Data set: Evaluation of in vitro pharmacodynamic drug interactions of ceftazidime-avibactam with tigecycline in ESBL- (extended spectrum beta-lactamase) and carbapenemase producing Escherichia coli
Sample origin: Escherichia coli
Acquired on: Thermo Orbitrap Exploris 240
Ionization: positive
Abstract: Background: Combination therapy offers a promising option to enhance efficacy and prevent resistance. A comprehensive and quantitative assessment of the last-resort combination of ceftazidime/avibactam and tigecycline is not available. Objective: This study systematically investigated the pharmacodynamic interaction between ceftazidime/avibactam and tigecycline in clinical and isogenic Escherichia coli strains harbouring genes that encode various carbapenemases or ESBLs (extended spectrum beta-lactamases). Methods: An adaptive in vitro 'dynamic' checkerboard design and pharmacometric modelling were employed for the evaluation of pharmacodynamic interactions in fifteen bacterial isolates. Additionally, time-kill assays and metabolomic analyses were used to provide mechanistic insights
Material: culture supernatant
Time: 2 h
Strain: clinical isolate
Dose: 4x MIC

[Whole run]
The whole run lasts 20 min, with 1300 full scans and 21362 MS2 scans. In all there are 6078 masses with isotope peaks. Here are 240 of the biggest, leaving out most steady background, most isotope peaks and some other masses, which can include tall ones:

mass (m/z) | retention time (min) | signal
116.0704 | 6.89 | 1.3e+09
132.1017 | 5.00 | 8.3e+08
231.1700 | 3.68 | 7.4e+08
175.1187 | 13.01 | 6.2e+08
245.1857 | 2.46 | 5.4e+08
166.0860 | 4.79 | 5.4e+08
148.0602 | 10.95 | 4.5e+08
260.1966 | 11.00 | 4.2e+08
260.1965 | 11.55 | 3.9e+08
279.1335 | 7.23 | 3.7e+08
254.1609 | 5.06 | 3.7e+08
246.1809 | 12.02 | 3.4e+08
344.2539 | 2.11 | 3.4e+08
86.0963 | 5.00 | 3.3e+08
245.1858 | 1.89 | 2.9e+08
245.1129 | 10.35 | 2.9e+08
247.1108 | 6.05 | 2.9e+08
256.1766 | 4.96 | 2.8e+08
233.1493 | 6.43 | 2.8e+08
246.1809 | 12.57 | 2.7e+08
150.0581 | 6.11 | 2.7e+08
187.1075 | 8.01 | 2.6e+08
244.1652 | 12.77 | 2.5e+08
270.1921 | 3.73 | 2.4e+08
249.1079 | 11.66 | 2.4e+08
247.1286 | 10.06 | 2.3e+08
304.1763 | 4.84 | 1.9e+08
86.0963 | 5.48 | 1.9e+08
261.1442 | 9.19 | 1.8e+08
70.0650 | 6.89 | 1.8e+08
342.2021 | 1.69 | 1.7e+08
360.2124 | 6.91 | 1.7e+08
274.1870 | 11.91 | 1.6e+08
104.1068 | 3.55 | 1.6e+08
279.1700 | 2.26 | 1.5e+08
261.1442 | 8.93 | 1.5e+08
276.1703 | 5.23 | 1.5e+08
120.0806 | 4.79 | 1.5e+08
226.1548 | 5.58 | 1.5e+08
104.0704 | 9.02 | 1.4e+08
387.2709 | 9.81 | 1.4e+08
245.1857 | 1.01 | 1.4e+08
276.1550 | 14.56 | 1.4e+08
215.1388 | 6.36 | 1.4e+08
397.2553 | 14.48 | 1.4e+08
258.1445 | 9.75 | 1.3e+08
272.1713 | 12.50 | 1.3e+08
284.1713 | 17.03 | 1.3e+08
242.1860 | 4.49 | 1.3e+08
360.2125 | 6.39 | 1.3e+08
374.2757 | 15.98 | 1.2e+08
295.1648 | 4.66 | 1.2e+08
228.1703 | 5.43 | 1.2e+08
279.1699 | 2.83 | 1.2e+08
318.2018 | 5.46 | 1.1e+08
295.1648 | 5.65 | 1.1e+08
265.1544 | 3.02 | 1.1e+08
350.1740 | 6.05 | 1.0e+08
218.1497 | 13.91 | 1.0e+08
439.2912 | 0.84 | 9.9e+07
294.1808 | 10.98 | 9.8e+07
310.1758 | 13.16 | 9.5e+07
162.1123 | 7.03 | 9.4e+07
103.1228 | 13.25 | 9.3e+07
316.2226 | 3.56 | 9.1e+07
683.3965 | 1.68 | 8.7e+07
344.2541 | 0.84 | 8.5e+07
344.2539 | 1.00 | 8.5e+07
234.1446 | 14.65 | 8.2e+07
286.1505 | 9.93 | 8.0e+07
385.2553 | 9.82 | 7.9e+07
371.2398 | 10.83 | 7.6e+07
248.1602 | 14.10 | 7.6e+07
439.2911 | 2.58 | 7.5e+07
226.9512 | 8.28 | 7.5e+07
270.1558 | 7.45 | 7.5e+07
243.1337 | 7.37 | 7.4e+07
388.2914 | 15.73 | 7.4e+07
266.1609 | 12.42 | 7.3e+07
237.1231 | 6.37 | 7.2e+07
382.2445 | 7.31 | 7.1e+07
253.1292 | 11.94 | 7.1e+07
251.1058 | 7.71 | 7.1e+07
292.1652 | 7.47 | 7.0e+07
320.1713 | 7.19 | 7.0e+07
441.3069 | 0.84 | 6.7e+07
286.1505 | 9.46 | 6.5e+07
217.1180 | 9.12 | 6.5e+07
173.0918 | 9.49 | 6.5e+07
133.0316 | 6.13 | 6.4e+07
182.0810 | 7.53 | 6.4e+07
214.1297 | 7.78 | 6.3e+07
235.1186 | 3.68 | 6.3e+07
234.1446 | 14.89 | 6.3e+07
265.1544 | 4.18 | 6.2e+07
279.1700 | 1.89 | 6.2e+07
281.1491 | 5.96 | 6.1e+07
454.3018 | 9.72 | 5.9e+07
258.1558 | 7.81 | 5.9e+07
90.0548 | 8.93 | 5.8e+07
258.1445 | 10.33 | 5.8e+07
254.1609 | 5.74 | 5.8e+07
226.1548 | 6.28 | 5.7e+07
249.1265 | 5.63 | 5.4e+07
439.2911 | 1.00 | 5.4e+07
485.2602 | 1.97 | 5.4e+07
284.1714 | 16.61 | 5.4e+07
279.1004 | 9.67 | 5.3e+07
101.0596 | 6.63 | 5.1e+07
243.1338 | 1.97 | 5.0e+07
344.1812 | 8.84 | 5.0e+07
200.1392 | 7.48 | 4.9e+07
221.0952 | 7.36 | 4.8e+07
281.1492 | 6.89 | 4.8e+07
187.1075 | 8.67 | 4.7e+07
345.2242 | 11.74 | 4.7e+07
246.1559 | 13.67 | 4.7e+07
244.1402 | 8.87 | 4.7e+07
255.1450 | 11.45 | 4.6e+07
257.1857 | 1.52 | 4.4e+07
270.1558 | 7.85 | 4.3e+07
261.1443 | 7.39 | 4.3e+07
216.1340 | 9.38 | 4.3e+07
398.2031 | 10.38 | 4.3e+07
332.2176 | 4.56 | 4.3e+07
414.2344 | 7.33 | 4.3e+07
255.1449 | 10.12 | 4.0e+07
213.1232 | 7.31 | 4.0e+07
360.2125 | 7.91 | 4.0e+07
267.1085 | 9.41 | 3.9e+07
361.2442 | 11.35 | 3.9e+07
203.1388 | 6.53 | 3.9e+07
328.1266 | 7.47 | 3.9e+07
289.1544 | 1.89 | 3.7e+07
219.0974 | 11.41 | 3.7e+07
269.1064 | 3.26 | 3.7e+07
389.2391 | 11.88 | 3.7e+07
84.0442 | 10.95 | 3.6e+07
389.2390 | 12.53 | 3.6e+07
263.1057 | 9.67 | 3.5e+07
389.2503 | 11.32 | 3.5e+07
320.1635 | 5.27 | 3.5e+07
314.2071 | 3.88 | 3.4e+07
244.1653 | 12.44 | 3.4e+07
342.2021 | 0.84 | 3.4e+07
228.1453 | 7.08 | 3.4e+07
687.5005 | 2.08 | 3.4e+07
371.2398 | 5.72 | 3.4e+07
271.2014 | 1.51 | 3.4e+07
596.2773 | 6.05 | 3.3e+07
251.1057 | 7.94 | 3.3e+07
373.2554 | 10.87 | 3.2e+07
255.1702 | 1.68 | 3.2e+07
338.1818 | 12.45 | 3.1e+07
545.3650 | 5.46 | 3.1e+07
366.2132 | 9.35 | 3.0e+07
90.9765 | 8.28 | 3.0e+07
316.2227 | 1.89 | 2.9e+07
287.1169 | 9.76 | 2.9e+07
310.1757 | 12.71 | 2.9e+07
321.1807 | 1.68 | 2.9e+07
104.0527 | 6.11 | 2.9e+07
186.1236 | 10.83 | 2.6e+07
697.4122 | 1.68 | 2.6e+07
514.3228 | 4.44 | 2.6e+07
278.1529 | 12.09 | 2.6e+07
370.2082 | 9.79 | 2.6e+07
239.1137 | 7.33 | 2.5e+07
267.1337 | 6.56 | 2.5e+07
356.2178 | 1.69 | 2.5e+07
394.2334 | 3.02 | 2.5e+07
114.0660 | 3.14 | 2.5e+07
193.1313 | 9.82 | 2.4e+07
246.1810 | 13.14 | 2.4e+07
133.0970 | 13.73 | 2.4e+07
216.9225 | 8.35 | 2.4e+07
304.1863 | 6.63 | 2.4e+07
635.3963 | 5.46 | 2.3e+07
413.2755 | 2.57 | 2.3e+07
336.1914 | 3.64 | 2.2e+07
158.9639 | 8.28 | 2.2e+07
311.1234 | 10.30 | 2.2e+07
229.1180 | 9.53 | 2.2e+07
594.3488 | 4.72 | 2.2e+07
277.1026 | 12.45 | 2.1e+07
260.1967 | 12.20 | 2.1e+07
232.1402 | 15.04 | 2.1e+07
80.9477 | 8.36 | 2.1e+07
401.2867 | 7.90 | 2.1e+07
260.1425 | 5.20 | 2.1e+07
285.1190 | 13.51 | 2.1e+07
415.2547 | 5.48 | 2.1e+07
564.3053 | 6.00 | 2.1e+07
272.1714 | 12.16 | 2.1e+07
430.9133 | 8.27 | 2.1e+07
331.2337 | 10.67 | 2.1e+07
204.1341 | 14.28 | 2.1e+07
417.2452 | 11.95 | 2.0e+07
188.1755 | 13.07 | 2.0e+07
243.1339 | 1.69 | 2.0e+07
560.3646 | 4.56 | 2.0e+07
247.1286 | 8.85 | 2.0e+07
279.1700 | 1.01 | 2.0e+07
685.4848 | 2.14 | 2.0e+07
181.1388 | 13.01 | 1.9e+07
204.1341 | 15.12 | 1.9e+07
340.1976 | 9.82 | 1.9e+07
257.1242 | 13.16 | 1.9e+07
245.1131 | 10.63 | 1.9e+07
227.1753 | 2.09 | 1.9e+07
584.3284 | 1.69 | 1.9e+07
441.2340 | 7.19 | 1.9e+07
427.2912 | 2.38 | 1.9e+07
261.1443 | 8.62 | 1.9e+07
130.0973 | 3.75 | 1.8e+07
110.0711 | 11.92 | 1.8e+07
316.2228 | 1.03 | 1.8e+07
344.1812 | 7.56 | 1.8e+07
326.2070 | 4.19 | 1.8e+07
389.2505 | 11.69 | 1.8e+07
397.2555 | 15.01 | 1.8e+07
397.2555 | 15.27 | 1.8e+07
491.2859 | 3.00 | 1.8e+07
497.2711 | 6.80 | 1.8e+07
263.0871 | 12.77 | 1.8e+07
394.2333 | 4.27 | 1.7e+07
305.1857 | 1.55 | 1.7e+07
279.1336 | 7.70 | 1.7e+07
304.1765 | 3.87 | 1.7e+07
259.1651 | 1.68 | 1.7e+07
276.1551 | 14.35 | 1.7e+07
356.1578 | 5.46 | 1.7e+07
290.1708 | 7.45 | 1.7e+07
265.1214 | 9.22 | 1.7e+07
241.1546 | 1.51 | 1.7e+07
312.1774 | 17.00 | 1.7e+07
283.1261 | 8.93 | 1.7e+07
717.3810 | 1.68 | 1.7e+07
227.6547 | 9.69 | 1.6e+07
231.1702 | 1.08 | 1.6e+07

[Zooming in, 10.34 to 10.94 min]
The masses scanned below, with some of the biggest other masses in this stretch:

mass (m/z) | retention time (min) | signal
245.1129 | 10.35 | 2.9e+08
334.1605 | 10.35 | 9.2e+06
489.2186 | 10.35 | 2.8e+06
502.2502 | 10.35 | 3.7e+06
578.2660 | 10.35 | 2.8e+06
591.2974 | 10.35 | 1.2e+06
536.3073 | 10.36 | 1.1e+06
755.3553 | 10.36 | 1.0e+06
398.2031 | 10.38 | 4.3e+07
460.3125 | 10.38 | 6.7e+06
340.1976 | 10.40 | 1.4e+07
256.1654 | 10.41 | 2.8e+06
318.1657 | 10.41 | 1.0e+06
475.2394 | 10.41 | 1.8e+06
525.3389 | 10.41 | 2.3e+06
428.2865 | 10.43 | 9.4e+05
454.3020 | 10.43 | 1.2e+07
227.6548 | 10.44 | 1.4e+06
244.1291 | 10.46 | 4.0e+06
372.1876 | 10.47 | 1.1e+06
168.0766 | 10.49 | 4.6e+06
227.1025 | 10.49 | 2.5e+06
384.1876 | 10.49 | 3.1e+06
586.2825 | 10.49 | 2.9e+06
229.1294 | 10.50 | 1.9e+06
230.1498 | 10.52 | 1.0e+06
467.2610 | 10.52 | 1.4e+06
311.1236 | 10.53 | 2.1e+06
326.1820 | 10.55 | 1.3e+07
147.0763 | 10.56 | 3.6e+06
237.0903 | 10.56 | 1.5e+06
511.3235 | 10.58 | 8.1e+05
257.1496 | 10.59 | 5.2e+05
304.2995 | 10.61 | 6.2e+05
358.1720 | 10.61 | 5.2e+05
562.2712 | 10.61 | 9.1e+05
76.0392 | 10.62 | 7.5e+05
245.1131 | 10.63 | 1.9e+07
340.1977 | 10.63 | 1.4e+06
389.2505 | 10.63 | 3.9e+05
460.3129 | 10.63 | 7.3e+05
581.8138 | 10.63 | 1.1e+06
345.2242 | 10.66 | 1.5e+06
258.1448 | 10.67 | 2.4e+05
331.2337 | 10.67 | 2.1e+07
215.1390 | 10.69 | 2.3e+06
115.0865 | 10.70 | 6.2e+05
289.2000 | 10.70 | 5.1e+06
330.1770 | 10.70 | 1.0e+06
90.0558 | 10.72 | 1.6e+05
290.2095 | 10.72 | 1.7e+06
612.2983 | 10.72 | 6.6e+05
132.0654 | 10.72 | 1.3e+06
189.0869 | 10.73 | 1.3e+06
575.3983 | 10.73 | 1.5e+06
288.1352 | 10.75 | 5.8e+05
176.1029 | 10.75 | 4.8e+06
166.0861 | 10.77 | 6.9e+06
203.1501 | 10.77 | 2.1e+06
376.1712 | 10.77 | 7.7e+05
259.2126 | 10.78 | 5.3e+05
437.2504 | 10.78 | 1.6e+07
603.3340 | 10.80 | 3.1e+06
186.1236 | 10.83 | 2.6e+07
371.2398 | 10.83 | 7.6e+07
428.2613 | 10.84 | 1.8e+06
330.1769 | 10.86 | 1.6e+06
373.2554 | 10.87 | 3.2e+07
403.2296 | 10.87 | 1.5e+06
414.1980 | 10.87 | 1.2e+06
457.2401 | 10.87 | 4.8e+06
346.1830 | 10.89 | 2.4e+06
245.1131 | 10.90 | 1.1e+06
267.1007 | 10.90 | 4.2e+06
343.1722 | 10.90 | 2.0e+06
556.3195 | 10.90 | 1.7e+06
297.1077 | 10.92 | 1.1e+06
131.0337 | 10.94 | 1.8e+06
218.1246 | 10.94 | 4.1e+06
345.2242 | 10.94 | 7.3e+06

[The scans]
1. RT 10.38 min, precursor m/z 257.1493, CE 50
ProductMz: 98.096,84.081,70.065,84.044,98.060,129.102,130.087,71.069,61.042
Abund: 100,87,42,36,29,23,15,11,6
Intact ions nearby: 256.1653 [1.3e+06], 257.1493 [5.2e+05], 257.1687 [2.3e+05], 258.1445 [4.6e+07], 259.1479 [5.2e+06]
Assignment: Small ions: 129.102 C6H13N2O+, 98.096 C6H12N+, 98.060 C5H8NO+, 84.081 C5H10N+, 84.044 C4H6NO+, 70.065 C4H8N+. Possible markers: 84.081 (lysine or pipecolate immonium), 84.044 (glutamate or glutamine fragment), 70.065 (proline immonium). Formula: undetermined. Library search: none.

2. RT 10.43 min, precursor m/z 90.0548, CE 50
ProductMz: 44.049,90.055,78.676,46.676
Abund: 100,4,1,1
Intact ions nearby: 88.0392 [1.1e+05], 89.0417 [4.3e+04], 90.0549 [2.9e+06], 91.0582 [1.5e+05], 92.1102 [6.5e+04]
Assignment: C3H8NO2+; most likely C3H7NO2 as [M+H]+. No structure assigned. This scan alone may not settle the call.
Peak formulas, by exact mass: 44.049 = C2H6N+ (loss of CH2O2); 90.055 = C3H8NO2+ precursor
Structure candidates for C3H7NO2 [M+H]+, most likely first: 31% Alanine, CC(N)C(=O)O; 69% other

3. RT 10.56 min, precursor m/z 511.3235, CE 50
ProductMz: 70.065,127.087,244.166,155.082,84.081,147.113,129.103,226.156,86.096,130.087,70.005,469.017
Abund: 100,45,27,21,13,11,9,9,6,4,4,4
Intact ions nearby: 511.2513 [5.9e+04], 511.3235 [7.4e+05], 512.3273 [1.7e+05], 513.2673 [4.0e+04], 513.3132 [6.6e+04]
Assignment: C24H43N6O6+; most likely C24H42N6O6 as [M+H]+. No structure assigned. Likely class: Polypeptides.
Peak formulas, by exact mass: 70.065 = C4H8N+; 84.081 = C5H10N+; 86.096 = C5H12N+; 127.087 = C6H11N2O+; 129.103 = C6H13N2O+; 130.087 = C6H12NO2+; 147.113 = C6H15N2O2+; 155.082 = C7H11N2O2+; 244.166 = C11H22N3O3+
Structure candidates for C24H42N6O6 [M+H]+, most likely first: 13% CC(C)CC(NC(=O)C1CCCN1C(=O)CN)C(=O)N1CCCC1C(=O)NC(CCCCN)C(=O)O (in silico); 5% CCC(C)C(NC(=O)C1CCCN1C(=O)CN)C(=O)N1CCCC1C(=O)NC(CCCCN)C(=O)O (in silico); 82% other

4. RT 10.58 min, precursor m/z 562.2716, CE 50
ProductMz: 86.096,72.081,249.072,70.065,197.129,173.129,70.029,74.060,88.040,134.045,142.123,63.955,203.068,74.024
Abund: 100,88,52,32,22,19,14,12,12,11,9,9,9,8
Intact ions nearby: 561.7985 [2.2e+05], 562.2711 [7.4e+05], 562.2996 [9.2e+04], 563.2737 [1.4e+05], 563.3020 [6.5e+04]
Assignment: The ion is C23H40N5O11+.
Peak formulas, by exact mass: 70.029 = C3H4NO+; 70.065 = C4H8N+; 72.081 = C4H10N+; 74.024 = C2H4NO2+; 74.060 = C3H8NO+; 86.096 = C5H12N+; 88.040 = C3H6NO2+; 134.045 = C4H8NO4+; 142.123 = C8H16NO+; 173.129 = C8H17N2O2+; 197.129 = C10H17N2O2+; 249.072 = C8H13N2O7+

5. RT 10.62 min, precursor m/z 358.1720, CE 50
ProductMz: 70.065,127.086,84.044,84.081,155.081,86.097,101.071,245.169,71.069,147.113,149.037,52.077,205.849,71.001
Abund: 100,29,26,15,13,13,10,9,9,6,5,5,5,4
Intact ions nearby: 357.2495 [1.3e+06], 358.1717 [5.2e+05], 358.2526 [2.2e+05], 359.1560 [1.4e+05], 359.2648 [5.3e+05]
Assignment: C14H24N5O6+; most likely C14H23N5O6 as [M+H]+. No structure assigned. Likely class: Polypeptides.
Peak formulas, by exact mass: 70.065 = C4H8N+; 84.044 = C4H6NO+; 84.081 = C5H10N+; 86.097 = C5H12N+; 101.071 = C4H9N2O+; 127.086 = C6H11N2O+; 147.113 = C6H15N2O2+; 155.081 = C7H11N2O2+

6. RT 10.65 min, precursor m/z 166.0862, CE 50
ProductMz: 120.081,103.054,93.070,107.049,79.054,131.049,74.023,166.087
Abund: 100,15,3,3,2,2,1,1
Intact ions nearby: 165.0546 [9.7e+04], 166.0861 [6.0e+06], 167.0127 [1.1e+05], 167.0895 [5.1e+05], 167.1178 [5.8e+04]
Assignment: C9H11NO2, seen as [M+H]+. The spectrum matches Phenylalanine, NC(Cc1ccccc1)C(=O)O (MSI level 2). No standard was run, so an isomer is possible. Belongs to Organic acids and derivatives / Carboxylic acids and derivatives.
Peak formulas, by exact mass: 79.054 = C6H7+ (loss of C3H5NO2); 93.070 = C7H9+ (loss of C2H3NO2); 103.054 = C8H7+ (loss of CH5NO2); 107.049 = C7H7O+ (loss of C2H5NO); 120.081 = C8H10N+ (loss of CH2O2); 131.049 = C9H7O+ (loss of H2O + NH3); 166.087 = C9H12NO2+ precursor

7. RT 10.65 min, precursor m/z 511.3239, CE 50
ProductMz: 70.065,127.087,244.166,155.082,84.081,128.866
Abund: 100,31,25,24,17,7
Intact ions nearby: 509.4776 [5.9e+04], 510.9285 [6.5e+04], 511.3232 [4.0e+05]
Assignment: The ion is C24H43N6O6+. Likely class: Polypeptides.
Peak formulas, by exact mass: 70.065 = C4H8N+; 84.081 = C5H10N+; 127.087 = C6H11N2O+; 155.082 = C7H11N2O2+; 244.166 = C11H22N3O3+

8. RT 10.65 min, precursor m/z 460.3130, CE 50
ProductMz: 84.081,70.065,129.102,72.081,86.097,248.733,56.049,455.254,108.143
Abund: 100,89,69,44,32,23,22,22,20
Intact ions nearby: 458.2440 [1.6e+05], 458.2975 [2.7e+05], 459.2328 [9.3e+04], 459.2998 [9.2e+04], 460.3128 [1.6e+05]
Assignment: C21H42N5O6+; most likely C21H41N5O6 as [M+H]+. No structure assigned.
Peak formulas, by exact mass: 56.049 = C3H6N+; 70.065 = C4H8N+; 72.081 = C4H10N+; 84.081 = C5H10N+; 86.097 = C5H12N+; 129.102 = C6H13N2O+

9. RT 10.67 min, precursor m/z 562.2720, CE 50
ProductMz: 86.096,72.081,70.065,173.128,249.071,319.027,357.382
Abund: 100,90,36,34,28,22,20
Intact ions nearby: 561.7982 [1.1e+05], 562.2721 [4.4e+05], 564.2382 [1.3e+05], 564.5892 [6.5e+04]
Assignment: C23H40N5O11+; most likely C23H39N5O11 as [M+H]+. No structure assigned.
Peak formulas, by exact mass: 70.065 = C4H8N+; 72.081 = C4H10N+; 86.096 = C5H12N+; 173.128 = C8H17N2O2+; 249.071 = C8H13N2O7+

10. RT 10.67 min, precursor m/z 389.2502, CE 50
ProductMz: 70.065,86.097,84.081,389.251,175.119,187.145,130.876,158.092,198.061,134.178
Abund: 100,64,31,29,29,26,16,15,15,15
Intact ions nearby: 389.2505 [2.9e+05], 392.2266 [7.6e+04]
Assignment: C16H33N6O5+; most likely C16H32N6O5 as [M+H]+. No structure assigned. Likely class: Polypeptides.
Peak formulas, by exact mass: 70.065 = C4H8N+; 84.081 = C5H10N+; 86.097 = C5H12N+; 158.092 = C6H12N3O2+; 175.119 = C6H15N4O2+; 187.145 = C9H19N2O2+; 198.061 = C6H8N5O3+; 389.251 = C16H33N6O5+ precursor
Structure candidates for C16H32N6O5 [M+H]+, most likely first: 13% leucylthreonylarginine, CC(C)CC(N)C(=O)NC(C(=O)NC(CCCN=C(N)N)C(=O)O)C(C)O; 6% threonylisoleucylarginine, CCC(C)C(NC(=O)C(N)C(C)O)C(=O)NC(CCCN=C(N)N)C(=O)O; 81% other

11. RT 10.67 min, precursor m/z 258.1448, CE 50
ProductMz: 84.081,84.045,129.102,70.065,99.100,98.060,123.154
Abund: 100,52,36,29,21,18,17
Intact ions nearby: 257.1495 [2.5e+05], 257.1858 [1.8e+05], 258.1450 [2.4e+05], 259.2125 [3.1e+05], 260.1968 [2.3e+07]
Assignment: The ion is C11H20N3O4+. Likely class: Carboxylic acids and derivatives.
Peak formulas, by exact mass: 70.065 = C4H8N+; 84.045 = C4H6NO+; 84.081 = C5H10N+; 98.060 = C5H8NO+; 129.102 = C6H13N2O+

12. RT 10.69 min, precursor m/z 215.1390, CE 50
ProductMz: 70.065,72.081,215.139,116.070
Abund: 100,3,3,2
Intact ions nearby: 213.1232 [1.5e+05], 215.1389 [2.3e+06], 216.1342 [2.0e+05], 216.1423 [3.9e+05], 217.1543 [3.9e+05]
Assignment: The ion is C10H19N2O3+. Likely class: Carboxylic acids and derivatives. May be an in-source fragment.
Peak formulas, by exact mass: 70.065 = C4H8N+; 215.139 = C10H19N2O3+ precursor

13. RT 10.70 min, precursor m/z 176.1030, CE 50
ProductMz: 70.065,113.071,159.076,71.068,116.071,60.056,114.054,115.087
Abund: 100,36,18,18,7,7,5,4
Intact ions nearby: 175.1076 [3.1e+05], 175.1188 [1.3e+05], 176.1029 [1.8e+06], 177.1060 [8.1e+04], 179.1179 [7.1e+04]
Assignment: Neutral formula C6H13N3O3 ([M+H]+); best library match Citrulline, SMILES N=C(O)NCCCC(N)C(=O)O. Compound class: Carboxylic acids and derivatives.
Peak formulas, by exact mass: 70.065 = C4H8N+; 113.071 = C5H9N2O+ (loss of CH5NO2); 114.054 = C5H8NO2+ (loss of CH6N2O); 115.087 = C5H11N2O+ (loss of CH3NO2); 116.071 = C5H10NO2+ (*CCCC(N)C(=O)O); 159.076 = C6H11N2O3+ (loss of NH3)

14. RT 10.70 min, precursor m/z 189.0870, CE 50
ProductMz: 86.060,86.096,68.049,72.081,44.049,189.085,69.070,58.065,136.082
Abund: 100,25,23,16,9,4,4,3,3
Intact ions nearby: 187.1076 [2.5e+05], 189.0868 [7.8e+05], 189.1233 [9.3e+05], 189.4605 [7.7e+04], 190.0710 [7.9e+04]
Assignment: C7H13N2O4+; most likely C7H12N2O4 as [M+H]+. No structure assigned. Likely class: Carboxylic acids and derivatives.
Peak formulas, by exact mass: 44.049 = C2H6N+; 68.049 = C4H6N+; 72.081 = C4H10N+; 86.060 = C4H8NO+; 86.096 = C5H12N+; 189.085 = C7H13N2O4+ precursor
Structure candidates for C7H12N2O4 [M+H]+, most likely first: 42% O=C(O)CNC(=O)C1CC(O)CN1; 58% other

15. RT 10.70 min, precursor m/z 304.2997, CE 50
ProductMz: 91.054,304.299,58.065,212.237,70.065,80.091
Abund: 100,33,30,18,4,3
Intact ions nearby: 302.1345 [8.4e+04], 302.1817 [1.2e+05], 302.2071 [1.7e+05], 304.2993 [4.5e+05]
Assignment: The ion is C21H38N+. Likely class: Benzene and substituted derivatives.
Peak formulas, by exact mass: 58.065 = C3H8N+; 91.054 = C7H7+; 212.237 = C14H30N+ (loss of C7H8); 304.299 = C21H38N+ precursor

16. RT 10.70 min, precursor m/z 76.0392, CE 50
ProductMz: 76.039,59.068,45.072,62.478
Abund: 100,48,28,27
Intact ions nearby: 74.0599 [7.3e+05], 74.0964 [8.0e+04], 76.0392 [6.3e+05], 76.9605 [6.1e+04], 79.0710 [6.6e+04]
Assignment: Ion formula probably C2H6NO2+. This scan alone may not settle the call.

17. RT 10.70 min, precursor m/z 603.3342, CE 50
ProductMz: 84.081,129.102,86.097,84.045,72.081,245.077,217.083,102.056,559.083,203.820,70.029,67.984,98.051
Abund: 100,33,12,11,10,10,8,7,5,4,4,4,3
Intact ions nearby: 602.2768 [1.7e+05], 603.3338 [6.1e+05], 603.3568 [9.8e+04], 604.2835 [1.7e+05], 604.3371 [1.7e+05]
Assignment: C26H47N6O10+; most likely C26H46N6O10 as [M+H]+. No structure assigned.
Peak formulas, by exact mass: 70.029 = C3H4NO+; 72.081 = C4H10N+; 84.045 = C4H6NO+; 84.081 = C5H10N+; 86.097 = C5H12N+; 102.056 = C4H8NO2+; 129.102 = C6H13N2O+; 217.083 = C9H9N6O+; 245.077 = C9H13N2O6+

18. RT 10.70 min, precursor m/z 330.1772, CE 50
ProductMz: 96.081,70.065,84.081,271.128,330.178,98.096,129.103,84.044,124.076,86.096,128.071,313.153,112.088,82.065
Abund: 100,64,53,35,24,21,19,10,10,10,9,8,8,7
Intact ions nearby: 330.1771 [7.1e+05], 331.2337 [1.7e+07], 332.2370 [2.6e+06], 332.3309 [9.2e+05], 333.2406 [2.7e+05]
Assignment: Ion formula probably C13H24N5O5+.
Peak formulas, by exact mass: 70.065 = C4H8N+; 82.065 = C5H8N+; 84.044 = C4H6NO+; 84.081 = C5H10N+; 86.096 = C5H12N+; 96.081 = C6H10N+; 98.096 = C6H12N+; 112.088 = C5H10N3+; 124.076 = C7H10NO+; 128.071 = C6H10NO2+; 129.103 = C6H13N2O+; 271.128 = C10H17N5O4+•; 330.178 = C13H24N5O5+ precursor

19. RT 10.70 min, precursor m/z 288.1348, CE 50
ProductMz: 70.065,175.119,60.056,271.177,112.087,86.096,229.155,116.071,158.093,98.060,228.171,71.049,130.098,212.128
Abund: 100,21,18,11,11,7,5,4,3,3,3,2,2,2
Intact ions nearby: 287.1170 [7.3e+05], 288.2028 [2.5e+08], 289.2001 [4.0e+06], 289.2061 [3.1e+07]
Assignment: Small ions: 112.087 C5H10N3+, 86.096 C5H12N+, 70.065 C4H8N+. Possible markers: 70.065 (proline immonium). Formula: undetermined. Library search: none. The spectrum may be mixed.

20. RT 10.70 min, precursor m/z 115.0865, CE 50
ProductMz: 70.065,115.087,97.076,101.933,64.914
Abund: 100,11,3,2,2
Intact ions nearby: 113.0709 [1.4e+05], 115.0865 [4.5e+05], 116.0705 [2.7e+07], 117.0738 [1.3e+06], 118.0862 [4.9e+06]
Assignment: The ion is C5H11N2O+. Likely class: Carboxylic acids and derivatives. May be an in-source fragment.
Peak formulas, by exact mass: 70.065 = C4H8N+ (loss of CH3NO); 115.087 = C5H11N2O+ precursor

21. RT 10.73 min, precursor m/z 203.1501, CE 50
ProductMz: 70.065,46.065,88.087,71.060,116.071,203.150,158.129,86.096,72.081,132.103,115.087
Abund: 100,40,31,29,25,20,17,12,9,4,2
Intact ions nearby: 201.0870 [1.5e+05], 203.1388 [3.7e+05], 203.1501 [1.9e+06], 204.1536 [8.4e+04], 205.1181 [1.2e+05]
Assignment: C8H19N4O2+; most likely C8H18N4O2 as [M+H]+. No structure assigned. Likely class: Carboxylic acids and derivatives.
Peak formulas, by exact mass: 46.065 = C2H8N+; 70.065 = C4H8N+; 71.060 = C3H7N2+; 72.081 = C4H10N+; 86.096 = C5H12N+; 88.087 = C3H10N3+; 116.071 = C5H10NO2+ (loss of C3H9N3); 158.129 = C7H16N3O+ (loss of CH3NO); 203.150 = C8H19N4O2+ precursor

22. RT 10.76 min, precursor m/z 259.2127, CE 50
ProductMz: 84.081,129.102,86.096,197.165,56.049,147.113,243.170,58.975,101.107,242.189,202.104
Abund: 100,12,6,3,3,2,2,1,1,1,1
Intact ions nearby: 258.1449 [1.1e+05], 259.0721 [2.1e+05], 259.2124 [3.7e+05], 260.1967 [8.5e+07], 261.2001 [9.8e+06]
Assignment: C12H27N4O2+; most likely C12H26N4O2 as [M+H]+. No structure assigned. Likely class: Carboxylic acids and derivatives.
Peak formulas, by exact mass: 84.081 = C5H10N+; 86.096 = C5H12N+; 129.102 = C6H13N2O+
Structure candidates for C12H26N4O2 [M+H]+, most likely first: 12% CC(C)CC(NC(=O)C(N)CCCCN)C(N)=O (in silico); 88% other

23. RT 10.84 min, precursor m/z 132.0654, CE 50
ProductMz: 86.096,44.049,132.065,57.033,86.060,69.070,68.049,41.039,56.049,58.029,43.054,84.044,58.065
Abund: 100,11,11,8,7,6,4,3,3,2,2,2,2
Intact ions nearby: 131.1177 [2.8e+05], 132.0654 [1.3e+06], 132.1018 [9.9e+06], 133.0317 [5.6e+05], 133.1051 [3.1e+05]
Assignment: The ion is C5H10NO3+. Some main peaks are unassigned, so the spectrum may be mixed. The spectrum may be mixed.

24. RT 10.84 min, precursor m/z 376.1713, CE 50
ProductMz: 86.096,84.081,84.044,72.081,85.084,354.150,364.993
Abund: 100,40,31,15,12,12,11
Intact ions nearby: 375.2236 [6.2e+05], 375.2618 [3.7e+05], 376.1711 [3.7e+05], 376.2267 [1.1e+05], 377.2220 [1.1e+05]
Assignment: [M+H]+ of C15H25N3O8; a weak lead is Asp-Leu-Glu, CC(C)CC(NC(=O)C(N)CC(=O)O)C(=O)NC(CCC(=O)O)C(=O)O or something close to it.
Peak formulas, by exact mass: 72.081 = C4H10N+; 84.044 = C4H6NO+; 84.081 = C5H10N+; 86.096 = C5H12N+

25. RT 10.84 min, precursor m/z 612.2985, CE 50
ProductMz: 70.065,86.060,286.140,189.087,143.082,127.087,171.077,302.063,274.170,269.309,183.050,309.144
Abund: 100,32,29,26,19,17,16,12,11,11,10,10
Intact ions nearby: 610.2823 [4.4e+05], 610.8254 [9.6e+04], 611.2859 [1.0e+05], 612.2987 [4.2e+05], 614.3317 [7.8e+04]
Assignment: Ion formula probably C26H42N7O10+.
Peak formulas, by exact mass: 70.065 = C4H8N+; 86.060 = C4H8NO+; 127.087 = C6H11N2O+; 143.082 = C6H11N2O2+; 189.087 = C7H13N2O4+; 286.140 = C12H20N3O5+; 302.063 = C11H8N7O4+; 309.144 = C15H21N2O5+

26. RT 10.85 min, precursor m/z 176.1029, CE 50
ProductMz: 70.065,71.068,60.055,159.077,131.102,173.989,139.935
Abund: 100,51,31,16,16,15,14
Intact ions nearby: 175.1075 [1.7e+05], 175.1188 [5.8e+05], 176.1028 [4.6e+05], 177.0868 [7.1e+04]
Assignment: C6H14N3O3+; most likely C6H13N3O3 as [M+H]+. No structure assigned. Likely class: Carboxylic acids and derivatives. This scan alone may not settle the call.
Peak formulas, by exact mass: 70.065 = C4H8N+
Structure candidates for C6H13N3O3 [M+H]+, most likely first: 39% Citrulline, NC(=O)NCCCC(N)C(=O)O; 61% other

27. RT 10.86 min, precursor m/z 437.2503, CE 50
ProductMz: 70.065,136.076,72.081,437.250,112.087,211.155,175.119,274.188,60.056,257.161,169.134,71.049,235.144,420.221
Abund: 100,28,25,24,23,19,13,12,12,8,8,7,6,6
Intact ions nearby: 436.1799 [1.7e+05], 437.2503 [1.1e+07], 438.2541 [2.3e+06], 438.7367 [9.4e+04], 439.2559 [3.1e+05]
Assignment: [M+H]+ of C20H32N6O5; a weak lead is Tyr-Val-Arg, CC(C)C(NC(=O)C(N)Cc1ccc(O)cc1)C(=O)NC(CCCN=C(N)N)C(=O)O or something close to it. Likely class: Polypeptides.
Peak formulas, by exact mass: 70.065 = C4H8N+; 71.049 = C4H7O+; 72.081 = C4H10N+; 112.087 = C5H10N3+; 136.076 = C8H10NO+; 169.134 = C9H17N2O+; 175.119 = C6H15N4O2+; 211.155 = C10H19N4O+; 235.144 = C13H19N2O2+; 257.161 = C11H21N4O3+; 274.188 = C11H24N5O3+; 437.250 = C20H33N6O5+ precursor
Structure candidates for C20H32N6O5 [M+H]+, most likely first: 24% Tyr-Val-Arg, CC(C)C(NC(=O)C(N)Cc1ccc(O)cc1)C(=O)NC(CCCN=C(N)N)C(=O)O; 76% other

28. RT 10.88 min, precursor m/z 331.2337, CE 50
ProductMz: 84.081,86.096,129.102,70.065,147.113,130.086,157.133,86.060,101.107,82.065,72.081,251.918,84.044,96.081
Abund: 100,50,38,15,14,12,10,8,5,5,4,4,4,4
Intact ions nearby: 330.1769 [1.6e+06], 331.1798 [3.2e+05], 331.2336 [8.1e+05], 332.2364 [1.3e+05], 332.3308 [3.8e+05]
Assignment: [M+H]+ of C15H30N4O4; a weak lead is Lys-Ala-Leu, CC(C)CC(NC(=O)C(C)NC(=O)C(N)CCCCN)C(=O)O or something close to it. Likely class: Polypeptides.
Peak formulas, by exact mass: 70.065 = C4H8N+; 72.081 = C4H10N+; 82.065 = C5H8N+; 84.081 = C5H10N+; 86.060 = C4H8NO+; 86.096 = C5H12N+; 101.107 = C5H13N2+; 129.102 = C6H13N2O+; 130.086 = C6H12NO2+; 147.113 = C6H15N2O2+; 157.133 = C8H17N2O+

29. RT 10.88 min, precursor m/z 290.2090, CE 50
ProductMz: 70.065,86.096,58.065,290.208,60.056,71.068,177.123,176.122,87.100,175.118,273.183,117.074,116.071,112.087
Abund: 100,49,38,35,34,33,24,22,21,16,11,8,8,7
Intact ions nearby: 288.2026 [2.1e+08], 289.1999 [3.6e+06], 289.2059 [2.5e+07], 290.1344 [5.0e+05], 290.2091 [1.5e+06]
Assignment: Losses from the precursor: NH3 to 273.183. Small ions: 116.071 C5H10NO2+, 112.087 C5H10N3+, 86.096 C5H12N+, 70.065 C4H8N+, 58.065 C3H8N+. Possible markers: 86.096 (leucine or isoleucine immonium), 70.065 (proline immonium). Formula: undetermined. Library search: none.

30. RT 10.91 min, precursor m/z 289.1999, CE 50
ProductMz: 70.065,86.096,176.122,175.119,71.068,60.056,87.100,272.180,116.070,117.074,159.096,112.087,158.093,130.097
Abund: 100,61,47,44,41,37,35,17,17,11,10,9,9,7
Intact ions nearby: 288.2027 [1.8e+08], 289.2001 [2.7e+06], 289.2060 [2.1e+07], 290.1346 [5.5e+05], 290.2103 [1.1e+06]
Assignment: Small ions: 130.097 C5H12N3O+, 112.087 C5H10N3+, 86.096 C5H12N+, 70.065 C4H8N+. Possible markers: 86.096 (leucine or isoleucine immonium), 70.065 (proline immonium). Formula: undetermined. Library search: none. The spectrum may be mixed.

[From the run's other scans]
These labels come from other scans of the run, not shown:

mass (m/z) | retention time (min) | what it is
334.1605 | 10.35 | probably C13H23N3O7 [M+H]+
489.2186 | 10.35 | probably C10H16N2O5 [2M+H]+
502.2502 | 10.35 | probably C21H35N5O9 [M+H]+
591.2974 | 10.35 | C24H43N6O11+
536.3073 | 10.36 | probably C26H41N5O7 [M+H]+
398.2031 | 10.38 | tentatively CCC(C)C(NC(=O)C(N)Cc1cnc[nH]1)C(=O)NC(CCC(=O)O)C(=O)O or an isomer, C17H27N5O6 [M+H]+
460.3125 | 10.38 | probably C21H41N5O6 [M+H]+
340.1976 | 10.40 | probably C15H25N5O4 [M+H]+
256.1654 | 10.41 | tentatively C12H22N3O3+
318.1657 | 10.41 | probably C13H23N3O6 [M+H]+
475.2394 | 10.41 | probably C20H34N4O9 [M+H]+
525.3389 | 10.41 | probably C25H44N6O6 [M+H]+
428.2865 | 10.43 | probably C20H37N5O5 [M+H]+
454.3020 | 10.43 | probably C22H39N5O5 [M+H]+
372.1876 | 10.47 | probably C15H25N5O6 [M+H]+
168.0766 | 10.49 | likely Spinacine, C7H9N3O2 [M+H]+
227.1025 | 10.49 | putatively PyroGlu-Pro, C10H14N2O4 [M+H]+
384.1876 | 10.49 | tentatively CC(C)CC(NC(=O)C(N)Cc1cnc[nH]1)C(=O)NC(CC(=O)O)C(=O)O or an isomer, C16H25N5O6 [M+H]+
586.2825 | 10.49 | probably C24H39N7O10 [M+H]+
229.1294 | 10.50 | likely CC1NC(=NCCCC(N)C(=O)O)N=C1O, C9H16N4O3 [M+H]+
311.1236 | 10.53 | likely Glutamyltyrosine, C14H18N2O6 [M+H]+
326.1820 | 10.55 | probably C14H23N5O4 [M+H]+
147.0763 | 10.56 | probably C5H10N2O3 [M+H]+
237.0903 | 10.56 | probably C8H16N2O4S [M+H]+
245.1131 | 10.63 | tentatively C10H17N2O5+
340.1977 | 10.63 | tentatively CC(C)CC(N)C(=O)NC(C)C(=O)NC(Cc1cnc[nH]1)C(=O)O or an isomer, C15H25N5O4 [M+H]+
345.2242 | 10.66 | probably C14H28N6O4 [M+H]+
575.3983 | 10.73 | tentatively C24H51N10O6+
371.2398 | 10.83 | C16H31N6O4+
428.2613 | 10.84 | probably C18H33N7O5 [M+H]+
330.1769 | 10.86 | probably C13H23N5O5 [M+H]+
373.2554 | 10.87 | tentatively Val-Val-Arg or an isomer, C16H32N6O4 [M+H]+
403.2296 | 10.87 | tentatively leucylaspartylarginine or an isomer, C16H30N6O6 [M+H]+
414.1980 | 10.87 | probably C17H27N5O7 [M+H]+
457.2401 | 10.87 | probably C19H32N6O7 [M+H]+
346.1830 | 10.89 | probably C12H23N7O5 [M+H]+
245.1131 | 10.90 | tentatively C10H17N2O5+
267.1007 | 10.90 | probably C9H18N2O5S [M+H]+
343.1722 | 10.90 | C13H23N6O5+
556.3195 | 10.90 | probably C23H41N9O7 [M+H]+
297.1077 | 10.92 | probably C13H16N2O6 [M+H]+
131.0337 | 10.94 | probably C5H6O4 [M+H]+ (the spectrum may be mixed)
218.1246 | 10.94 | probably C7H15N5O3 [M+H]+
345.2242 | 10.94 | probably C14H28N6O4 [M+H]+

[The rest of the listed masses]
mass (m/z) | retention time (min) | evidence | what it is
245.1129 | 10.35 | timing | probably [M+H]+ of the molecule that gives 489.2186 (C10H16N2O5)
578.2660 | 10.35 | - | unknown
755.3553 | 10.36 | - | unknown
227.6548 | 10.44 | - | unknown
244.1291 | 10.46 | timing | probably [M+NH4]+ of the molecule that gives 227.1025 (putatively PyroGlu-Pro)
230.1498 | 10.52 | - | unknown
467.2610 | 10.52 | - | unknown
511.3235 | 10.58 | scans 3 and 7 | probably C24H42N6O6 [M+H]+
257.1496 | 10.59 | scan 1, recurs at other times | unknown (perhaps background, or a peak's tail)
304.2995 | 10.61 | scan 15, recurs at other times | C21H38N+ (perhaps background, or a peak's tail)
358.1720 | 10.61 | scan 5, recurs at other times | probably C14H23N5O6 [M+H]+ (perhaps background, or a peak's tail)
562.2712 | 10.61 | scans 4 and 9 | probably C23H39N5O11 [M+H]+
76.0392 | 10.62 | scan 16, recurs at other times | tentatively C2H6NO2+ (perhaps background, or a peak's tail)
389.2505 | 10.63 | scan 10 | probably C16H32N6O5 [M+H]+
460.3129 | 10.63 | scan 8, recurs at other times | probably C21H41N5O6 [M+H]+ (perhaps background, or a peak's tail)
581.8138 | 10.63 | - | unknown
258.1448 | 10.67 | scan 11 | C11H20N3O4+
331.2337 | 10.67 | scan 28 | tentatively Lys-Ala-Leu or an isomer, C15H30N4O4 [M+H]+
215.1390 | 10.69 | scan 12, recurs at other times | C10H19N2O3+ (perhaps background, or a peak's tail)
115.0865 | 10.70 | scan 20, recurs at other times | C5H11N2O+ (perhaps background, or a peak's tail)
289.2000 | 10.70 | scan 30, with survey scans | probably an isotope peak of 288.2027
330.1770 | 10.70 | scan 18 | tentatively C13H24N5O5+
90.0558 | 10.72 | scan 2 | probably C3H7NO2 [M+H]+
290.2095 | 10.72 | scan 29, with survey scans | probably an isotope peak of 288.2027
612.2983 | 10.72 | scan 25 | tentatively C26H42N7O10+
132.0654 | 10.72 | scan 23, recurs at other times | probably C5H10NO3+ (the spectrum may be mixed) (perhaps background, or a peak's tail)
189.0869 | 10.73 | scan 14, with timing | C7H13N2O4+, probably an in-source fragment of the molecule that gives 612.2983 (tentatively C26H42N7O10+)
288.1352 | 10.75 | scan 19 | unknown
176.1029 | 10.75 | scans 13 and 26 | putatively Citrulline, C6H13N3O3 [M+H]+
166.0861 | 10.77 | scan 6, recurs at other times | putatively Phenylalanine, C9H11NO2 [M+H]+ (perhaps background, or a peak's tail)
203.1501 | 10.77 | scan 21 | probably C8H18N4O2 [M+H]+
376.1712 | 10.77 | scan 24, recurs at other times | tentatively Asp-Leu-Glu or an isomer, C15H25N3O8 [M+H]+ (perhaps background, or a peak's tail)
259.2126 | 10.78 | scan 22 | probably C12H26N4O2 [M+H]+
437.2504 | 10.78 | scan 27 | tentatively Tyr-Val-Arg or an isomer, C20H32N6O5 [M+H]+
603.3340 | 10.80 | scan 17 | probably C26H46N6O10 [M+H]+
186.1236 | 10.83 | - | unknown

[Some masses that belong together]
- At 10.35 min, 2 masses probably come from one molecule, C10H16N2O5: 489.2186 [2M+H]+ and 245.1129 [M+H]+.
- At 10.49 min, 2 masses probably come from one molecule, putatively PyroGlu-Pro (C10H14N2O4): 227.1025 [M+H]+ and 244.1291 [M+NH4]+.